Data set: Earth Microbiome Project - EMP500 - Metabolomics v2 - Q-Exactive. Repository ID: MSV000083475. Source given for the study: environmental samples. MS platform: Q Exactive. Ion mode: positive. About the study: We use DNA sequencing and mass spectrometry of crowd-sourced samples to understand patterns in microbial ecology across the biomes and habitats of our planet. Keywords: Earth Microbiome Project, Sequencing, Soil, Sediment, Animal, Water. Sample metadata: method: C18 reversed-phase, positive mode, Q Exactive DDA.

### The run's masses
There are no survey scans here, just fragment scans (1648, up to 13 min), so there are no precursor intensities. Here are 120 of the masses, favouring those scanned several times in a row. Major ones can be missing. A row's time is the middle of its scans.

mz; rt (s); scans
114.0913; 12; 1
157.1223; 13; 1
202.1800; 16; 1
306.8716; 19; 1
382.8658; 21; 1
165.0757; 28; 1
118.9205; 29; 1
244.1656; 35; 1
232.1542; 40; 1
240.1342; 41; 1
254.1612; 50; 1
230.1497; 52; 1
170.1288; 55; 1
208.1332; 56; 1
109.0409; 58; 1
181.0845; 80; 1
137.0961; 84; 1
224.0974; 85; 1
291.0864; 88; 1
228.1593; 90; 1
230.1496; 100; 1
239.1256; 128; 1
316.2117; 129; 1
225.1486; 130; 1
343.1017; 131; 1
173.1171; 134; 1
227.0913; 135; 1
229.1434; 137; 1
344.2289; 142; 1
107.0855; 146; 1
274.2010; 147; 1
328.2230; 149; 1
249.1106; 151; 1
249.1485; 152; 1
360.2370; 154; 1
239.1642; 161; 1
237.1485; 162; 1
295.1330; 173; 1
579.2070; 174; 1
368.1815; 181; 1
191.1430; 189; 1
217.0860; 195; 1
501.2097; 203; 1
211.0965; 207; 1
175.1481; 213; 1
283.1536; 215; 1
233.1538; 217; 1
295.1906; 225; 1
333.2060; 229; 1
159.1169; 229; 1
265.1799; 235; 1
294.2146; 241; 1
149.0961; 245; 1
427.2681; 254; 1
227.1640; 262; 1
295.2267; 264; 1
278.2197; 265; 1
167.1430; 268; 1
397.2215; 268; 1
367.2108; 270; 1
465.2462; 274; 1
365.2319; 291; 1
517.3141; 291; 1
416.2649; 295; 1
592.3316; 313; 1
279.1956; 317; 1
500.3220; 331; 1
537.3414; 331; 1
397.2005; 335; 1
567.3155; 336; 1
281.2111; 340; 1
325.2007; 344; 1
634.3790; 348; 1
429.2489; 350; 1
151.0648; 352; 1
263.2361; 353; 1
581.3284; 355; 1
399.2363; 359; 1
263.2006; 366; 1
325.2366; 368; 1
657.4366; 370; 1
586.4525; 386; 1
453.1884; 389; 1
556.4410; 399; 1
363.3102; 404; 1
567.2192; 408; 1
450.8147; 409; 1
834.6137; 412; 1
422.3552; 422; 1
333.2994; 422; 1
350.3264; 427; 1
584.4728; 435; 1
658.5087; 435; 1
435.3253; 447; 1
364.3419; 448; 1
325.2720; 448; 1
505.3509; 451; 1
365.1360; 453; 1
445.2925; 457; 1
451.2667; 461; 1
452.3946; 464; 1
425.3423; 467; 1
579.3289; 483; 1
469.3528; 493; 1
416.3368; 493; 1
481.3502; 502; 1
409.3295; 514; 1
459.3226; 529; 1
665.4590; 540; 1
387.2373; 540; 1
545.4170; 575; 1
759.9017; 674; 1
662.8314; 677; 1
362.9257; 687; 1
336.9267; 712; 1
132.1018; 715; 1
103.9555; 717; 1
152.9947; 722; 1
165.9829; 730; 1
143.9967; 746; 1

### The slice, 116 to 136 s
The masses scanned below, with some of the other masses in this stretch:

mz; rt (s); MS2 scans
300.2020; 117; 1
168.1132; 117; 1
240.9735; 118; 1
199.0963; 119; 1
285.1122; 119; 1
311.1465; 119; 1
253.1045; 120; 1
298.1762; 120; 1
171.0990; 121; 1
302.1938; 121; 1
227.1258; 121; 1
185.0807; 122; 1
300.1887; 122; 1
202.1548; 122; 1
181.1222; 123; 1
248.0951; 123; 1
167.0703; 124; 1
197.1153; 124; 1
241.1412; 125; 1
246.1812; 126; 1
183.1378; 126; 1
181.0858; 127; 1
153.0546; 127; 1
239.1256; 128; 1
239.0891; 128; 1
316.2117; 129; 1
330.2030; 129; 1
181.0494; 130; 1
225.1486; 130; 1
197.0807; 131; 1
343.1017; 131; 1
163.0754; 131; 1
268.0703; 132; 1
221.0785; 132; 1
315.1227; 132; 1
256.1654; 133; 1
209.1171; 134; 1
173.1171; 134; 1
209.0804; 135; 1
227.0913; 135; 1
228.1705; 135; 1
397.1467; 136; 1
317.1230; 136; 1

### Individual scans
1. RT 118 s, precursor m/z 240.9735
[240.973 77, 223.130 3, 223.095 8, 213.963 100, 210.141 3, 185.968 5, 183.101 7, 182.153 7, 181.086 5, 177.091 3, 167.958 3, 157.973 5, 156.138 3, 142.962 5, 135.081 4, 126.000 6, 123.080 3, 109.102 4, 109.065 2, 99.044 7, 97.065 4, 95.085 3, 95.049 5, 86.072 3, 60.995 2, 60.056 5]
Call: Reads as inorganic or metal-containing ion.

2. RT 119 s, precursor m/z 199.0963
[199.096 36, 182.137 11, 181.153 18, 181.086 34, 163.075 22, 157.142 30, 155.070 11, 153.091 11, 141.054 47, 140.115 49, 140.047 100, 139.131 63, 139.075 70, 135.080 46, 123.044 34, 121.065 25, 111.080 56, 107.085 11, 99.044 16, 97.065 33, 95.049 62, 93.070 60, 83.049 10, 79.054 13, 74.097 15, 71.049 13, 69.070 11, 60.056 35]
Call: Ion C10H15O4+, likely [M+H]+ of C10H14O4; structure open.
Assigned peaks:
199.096 precursor
181.086 C10H13O3+ loss of H2O
163.075 C10H11O2+ loss of 2 H2O
155.070 C8H11O3+ loss of C2H4O
153.091 C9H13O2+ loss of CH2O2
141.054 C7H9O3+ loss of C3H6O
140.047 C7H8O3+•
139.075 C8H11O2+ loss of C2H4O2
135.080 C9H11O+ loss of CH2O2 + H2O
123.044 C7H7O2+ loss of C3H8O2
121.065 C8H9O+ loss of C2H6O3
111.080 C7H11O+ loss of C3H4O3
107.085 C8H11+ loss of C2H4O4
99.044 C5H7O2+
97.065 C6H9O+
95.049 C6H7O+
93.070 C7H9+
83.049 C5H7O+
79.054 C6H7+
71.049 C4H7O+
69.070 C5H9+

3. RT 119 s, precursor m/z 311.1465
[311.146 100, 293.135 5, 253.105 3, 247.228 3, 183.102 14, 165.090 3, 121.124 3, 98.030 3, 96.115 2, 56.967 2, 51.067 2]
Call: Best ion formula, uncertain: C14H24NaO6+.
Assigned peaks:
311.146 precursor
293.135 C14H22NaO5+ loss of H2O
253.105 C11H18NaO5+ loss of C3H6O
183.102 C10H15O3+
165.090 C10H13O2+

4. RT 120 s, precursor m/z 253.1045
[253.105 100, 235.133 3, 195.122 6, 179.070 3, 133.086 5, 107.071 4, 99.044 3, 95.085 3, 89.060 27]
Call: Best ion formula, uncertain: C11H18NaO5+. This ion alone may not settle the call.
Assigned peaks:
253.105 precursor
179.070 C10H11O3+
133.086 C6H13O3+
107.071 C4H11O3+
99.044 C5H7O2+
95.085 C7H11+
89.060 C4H9O2+

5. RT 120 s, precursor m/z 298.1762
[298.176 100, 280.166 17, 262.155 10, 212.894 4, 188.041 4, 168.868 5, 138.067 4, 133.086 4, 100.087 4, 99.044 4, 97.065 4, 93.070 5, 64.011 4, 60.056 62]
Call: Best ion formula, uncertain: C14H24N3O4+.
Assigned peaks:
298.176 precursor
280.166 C14H22N3O3+ loss of H2O
262.155 C14H20N3O2+ loss of 2 H2O
138.067 C6H8N3O+
100.087 C4H10N3+
99.044 C5H7O2+
97.065 C6H9O+
93.070 C7H9+

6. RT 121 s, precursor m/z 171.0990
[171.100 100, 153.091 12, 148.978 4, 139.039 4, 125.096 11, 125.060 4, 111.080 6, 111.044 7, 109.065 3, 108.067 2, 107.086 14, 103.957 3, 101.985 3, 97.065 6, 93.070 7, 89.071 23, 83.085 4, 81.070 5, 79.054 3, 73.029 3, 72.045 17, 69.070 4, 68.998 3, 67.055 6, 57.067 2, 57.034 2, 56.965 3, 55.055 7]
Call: By mass alone: 125.060 C7H9O2+, 111.044 C6H7O2+, 97.065 C6H9O+.

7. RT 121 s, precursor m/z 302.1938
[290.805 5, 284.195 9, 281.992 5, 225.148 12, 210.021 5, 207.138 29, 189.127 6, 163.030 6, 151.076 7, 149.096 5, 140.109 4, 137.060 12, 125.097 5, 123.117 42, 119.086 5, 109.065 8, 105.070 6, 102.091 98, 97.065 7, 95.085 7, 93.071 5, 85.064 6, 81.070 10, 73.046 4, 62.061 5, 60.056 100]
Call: By mass alone: 123.117 C9H15+, 119.086 C9H11+, 105.070 C8H9+, 102.091 C5H12NO+, 97.065 C6H9O+, 95.085 C7H11+, 85.064 C5H9O+, 81.070 C6H9+.

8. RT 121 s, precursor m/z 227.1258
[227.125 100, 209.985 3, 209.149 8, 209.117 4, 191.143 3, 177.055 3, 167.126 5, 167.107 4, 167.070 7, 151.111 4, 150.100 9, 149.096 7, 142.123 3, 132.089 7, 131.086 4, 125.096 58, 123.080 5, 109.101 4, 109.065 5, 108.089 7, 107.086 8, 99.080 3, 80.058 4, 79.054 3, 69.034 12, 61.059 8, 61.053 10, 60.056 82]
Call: By mass alone: 149.096 C10H13O+, 125.096 C8H13O+, 123.080 C8H11O+.

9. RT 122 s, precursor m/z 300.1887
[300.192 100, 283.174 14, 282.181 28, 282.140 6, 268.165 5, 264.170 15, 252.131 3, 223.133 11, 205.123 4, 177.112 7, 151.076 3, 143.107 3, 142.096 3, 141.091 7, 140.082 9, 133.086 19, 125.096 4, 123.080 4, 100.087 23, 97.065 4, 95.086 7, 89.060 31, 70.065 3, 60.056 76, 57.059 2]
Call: By mass alone: 133.086 C6H13O3+, 100.087 C4H10N3+, 95.086 C7H11+, 89.060 C4H9O2+. Often a marker: 133.086 (polyethylene glycol unit), 89.060 (polyethylene glycol unit); isomers are possible.

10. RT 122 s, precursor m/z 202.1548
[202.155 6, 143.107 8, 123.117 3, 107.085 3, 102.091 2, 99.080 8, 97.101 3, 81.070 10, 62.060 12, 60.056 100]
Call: Ion C9H20N3O2+, likely [M+H]+ of C9H19N3O2; structure open.
Assigned peaks:
202.155 precursor
143.107 C8H15O2+ loss of CH5N3
99.080 C6H11O+
81.070 C6H9+

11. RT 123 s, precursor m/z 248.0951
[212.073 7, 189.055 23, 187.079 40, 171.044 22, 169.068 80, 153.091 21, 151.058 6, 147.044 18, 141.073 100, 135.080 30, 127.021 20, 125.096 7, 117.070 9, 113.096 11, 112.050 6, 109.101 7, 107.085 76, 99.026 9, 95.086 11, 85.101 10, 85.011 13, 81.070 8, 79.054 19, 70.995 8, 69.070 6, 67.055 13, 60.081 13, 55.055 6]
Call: Ion C10H18NO4S+, likely [M+H]+ of C10H17NO4S; structure open.
Assigned peaks:
212.073 C10H14NO2S+ loss of 2 H2O
187.079 C9H15O2S+ loss of CH3NO2
169.068 C9H13OS+ loss of CH5NO3
153.091 C9H13O2+ loss of CH5NO2S
151.058 C9H11S+
147.044 C9H7O2+
141.073 C8H13S+
135.080 C9H11O+
127.021 C6H7OS+
125.096 C8H13O+
117.070 C9H9+
113.096 C7H13O+
109.101 C8H13+
107.085 C8H11+
99.026 C5H7S+
95.086 C7H11+
85.101 C6H13+
85.011 C4H5S+
81.070 C6H9+
79.054 C6H7+
70.995 C3H3S+
69.070 C5H9+
67.055 C5H7+
60.081 C3H10N+
55.055 C4H7+

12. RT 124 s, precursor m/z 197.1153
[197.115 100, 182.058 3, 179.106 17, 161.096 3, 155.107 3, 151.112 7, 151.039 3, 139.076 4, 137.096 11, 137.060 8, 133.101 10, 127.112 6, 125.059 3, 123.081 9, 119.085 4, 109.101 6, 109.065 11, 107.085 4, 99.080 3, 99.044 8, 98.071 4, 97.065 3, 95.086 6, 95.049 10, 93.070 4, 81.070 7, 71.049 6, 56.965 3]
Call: Best ion formula, uncertain: C9H18NaO3+. The call may need more than this one scan.
Assigned peaks:
197.115 precursor
155.107 C9H15O2+
137.096 C9H13O+
127.112 C8H15O+ loss of CH3NaO2
123.081 C8H11O+
119.085 C9H11+
109.101 C8H13+
109.065 C7H9O+
107.085 C8H11+
99.080 C6H11O+ loss of C3H7NaO2
99.044 C5H7O2+
97.065 C6H9O+
95.086 C7H11+
95.049 C6H7O+
93.070 C7H9+
81.070 C6H9+
71.049 C4H7O+

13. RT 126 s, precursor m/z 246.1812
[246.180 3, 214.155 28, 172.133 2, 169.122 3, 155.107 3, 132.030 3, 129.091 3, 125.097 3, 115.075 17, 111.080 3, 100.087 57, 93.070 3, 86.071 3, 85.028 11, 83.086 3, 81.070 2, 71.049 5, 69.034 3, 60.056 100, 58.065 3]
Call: Composition C11H24N3O3+; not identified further. This ion alone may not settle the call.
Assigned peaks:
246.180 precursor
214.155 C10H20N3O2+ loss of CH4O
115.075 C6H11O2+
100.087 C4H10N3+
85.028 C4H5O2+
71.049 C4H7O+

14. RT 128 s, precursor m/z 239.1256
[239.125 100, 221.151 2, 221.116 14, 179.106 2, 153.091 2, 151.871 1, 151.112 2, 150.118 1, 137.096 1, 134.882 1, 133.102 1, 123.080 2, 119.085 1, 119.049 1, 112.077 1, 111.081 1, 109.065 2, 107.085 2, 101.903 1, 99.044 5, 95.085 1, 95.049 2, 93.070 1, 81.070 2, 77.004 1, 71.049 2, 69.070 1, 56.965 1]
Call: Composition C11H20NaO4+; not identified further. This scan alone may not settle the call.
Assigned peaks:
239.125 precursor
221.116 C11H18NaO3+ loss of H2O
179.106 C11H15O2+
153.091 C9H13O2+
151.112 C10H15O+
137.096 C9H13O+
133.102 C10H13+
123.080 C8H11O+
119.085 C9H11+
119.049 C8H7O+
111.081 C7H11O+
109.065 C7H9O+
107.085 C8H11+
99.044 C5H7O2+
95.085 C7H11+
95.049 C6H7O+
93.070 C7H9+
81.070 C6H9+
71.049 C4H7O+
69.070 C5H9+

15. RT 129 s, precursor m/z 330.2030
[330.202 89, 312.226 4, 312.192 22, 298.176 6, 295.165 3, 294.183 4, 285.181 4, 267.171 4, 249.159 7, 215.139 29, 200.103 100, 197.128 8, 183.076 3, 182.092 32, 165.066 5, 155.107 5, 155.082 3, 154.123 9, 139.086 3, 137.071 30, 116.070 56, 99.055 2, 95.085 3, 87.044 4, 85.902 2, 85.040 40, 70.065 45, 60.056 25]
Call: Composition C15H28N3O5+; not identified further. Likely class: Carboxylic acids and derivatives.
Assigned peaks:
330.202 precursor
312.192 C15H26N3O4+ loss of H2O
298.176 C14H24N3O4+ loss of CH4O
267.171 C14H23N2O3+ loss of CH5NO2
249.159 C14H21N2O2+
215.139 C10H19N2O3+
200.103 C8H14N3O3+
197.128 C10H17N2O2+
182.092 C8H12N3O2+
165.066 C8H9N2O2+
155.107 C9H15O2+
154.123 C9H16NO+
137.071 C7H9N2O+
116.070 C5H10NO2+
85.040 C3H5N2O+
70.065 C4H8N+

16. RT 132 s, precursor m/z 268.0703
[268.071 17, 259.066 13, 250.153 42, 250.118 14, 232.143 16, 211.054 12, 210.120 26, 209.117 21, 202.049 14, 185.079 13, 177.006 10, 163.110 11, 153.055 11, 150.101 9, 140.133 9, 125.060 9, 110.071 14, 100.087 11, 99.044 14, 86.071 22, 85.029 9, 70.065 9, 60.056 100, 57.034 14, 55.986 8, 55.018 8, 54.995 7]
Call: By mass alone: 125.060 C7H9O2+, 110.071 C5H8N3+, 100.087 C4H10N3+, 99.044 C5H7O2+, 86.071 C3H8N3+, 85.029 C4H5O2+, 70.065 C4H8N+, 57.034 C3H5O+, 55.018 C3H3O+.

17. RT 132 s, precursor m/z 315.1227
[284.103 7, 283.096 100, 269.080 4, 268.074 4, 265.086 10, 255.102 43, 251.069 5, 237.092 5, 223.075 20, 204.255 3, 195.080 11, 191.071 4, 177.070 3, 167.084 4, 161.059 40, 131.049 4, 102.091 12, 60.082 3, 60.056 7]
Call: Composition C18H19O5+; not identified further.
Assigned peaks:
283.096 C17H15O4+ loss of CH4O
269.080 C16H13O4+ loss of C2H6O
265.086 C17H13O3+
255.102 C16H15O3+ loss of C2H4O2
237.092 C16H13O2+ loss of C2H6O3
223.075 C15H11O2+ loss of C3H8O3
195.080 C14H11O+
161.059 C10H9O2+

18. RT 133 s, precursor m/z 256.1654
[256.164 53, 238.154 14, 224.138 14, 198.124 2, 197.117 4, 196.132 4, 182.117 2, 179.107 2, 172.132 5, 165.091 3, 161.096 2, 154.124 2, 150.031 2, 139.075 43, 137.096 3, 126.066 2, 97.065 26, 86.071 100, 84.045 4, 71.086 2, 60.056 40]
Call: Ion C12H22N3O3+, likely [M+H]+ of C12H21N3O3; structure open.
Assigned peaks:
256.164 precursor
238.154 C12H20N3O2+ loss of H2O
224.138 C11H18N3O2+ loss of CH4O
139.075 C8H11O2+
97.065 C6H9O+
86.071 C3H8N3+
84.045 C4H6NO+

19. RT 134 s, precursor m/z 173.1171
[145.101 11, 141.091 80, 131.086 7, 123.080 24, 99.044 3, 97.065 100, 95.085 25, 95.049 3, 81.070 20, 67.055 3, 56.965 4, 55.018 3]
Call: Ion C9H17O3+, likely [M+H]+ of C9H16O3; structure open.
Assigned peaks:
141.091 C8H13O2+ loss of CH4O
123.080 C8H11O+
97.065 C6H9O+ loss of C3H8O2
95.085 C7H11+ loss of C2H6O3
81.070 C6H9+ loss of C3H8O3
Candidates for C9H16O3 [M+H]+, with the chance of each:
methyl 3-(oxan-3-yl)propanoate, COC(=O)CCC1CCCOC1 11%
something else 89%

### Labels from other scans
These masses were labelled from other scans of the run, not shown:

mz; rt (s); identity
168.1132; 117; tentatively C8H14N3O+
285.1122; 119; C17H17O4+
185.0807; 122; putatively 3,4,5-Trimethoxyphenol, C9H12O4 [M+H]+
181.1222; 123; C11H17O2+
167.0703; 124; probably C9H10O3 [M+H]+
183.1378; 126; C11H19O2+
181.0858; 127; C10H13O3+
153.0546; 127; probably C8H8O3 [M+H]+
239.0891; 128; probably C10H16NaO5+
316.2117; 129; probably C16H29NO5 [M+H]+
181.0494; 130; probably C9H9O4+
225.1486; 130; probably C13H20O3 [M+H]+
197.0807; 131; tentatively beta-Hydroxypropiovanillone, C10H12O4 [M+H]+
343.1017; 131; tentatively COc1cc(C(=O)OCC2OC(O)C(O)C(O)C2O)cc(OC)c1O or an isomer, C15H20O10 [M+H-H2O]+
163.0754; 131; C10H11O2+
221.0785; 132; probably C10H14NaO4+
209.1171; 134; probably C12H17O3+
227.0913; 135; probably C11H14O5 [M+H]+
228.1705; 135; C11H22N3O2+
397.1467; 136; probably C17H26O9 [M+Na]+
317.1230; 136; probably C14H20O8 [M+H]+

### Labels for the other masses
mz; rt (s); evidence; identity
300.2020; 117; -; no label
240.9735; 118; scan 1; probably an inorganic or metal-containing ion
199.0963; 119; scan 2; probably C10H14O4 [M+H]+
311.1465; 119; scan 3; tentatively C14H24NaO6+
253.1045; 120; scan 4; tentatively C11H18NaO5+
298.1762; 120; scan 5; tentatively C14H24N3O4+
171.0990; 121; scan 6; no label
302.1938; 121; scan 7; no label
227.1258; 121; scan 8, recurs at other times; no label (perhaps background, or a peak's tail)
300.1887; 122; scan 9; no label
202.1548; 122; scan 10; probably C9H19N3O2 [M+H]+
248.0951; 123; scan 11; probably C10H17NO4S [M+H]+
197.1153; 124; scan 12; tentatively C9H18NaO3+
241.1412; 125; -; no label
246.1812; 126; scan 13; probably C11H24N3O3+
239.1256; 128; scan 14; probably C11H20NaO4+
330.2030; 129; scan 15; C15H28N3O5+
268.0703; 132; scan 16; no label
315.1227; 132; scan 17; C18H19O5+
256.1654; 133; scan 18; probably C12H21N3O3 [M+H]+
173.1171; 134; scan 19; probably C9H16O3 [M+H]+
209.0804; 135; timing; probably [M+H-H2O]+ of the molecule that gives 227.0913 (C11H14O5)

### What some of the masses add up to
- At 135 s, 2 masses probably come from one molecule, C11H14O5: 227.0913 [M+H]+ and 209.0804 [M+H-H2O]+.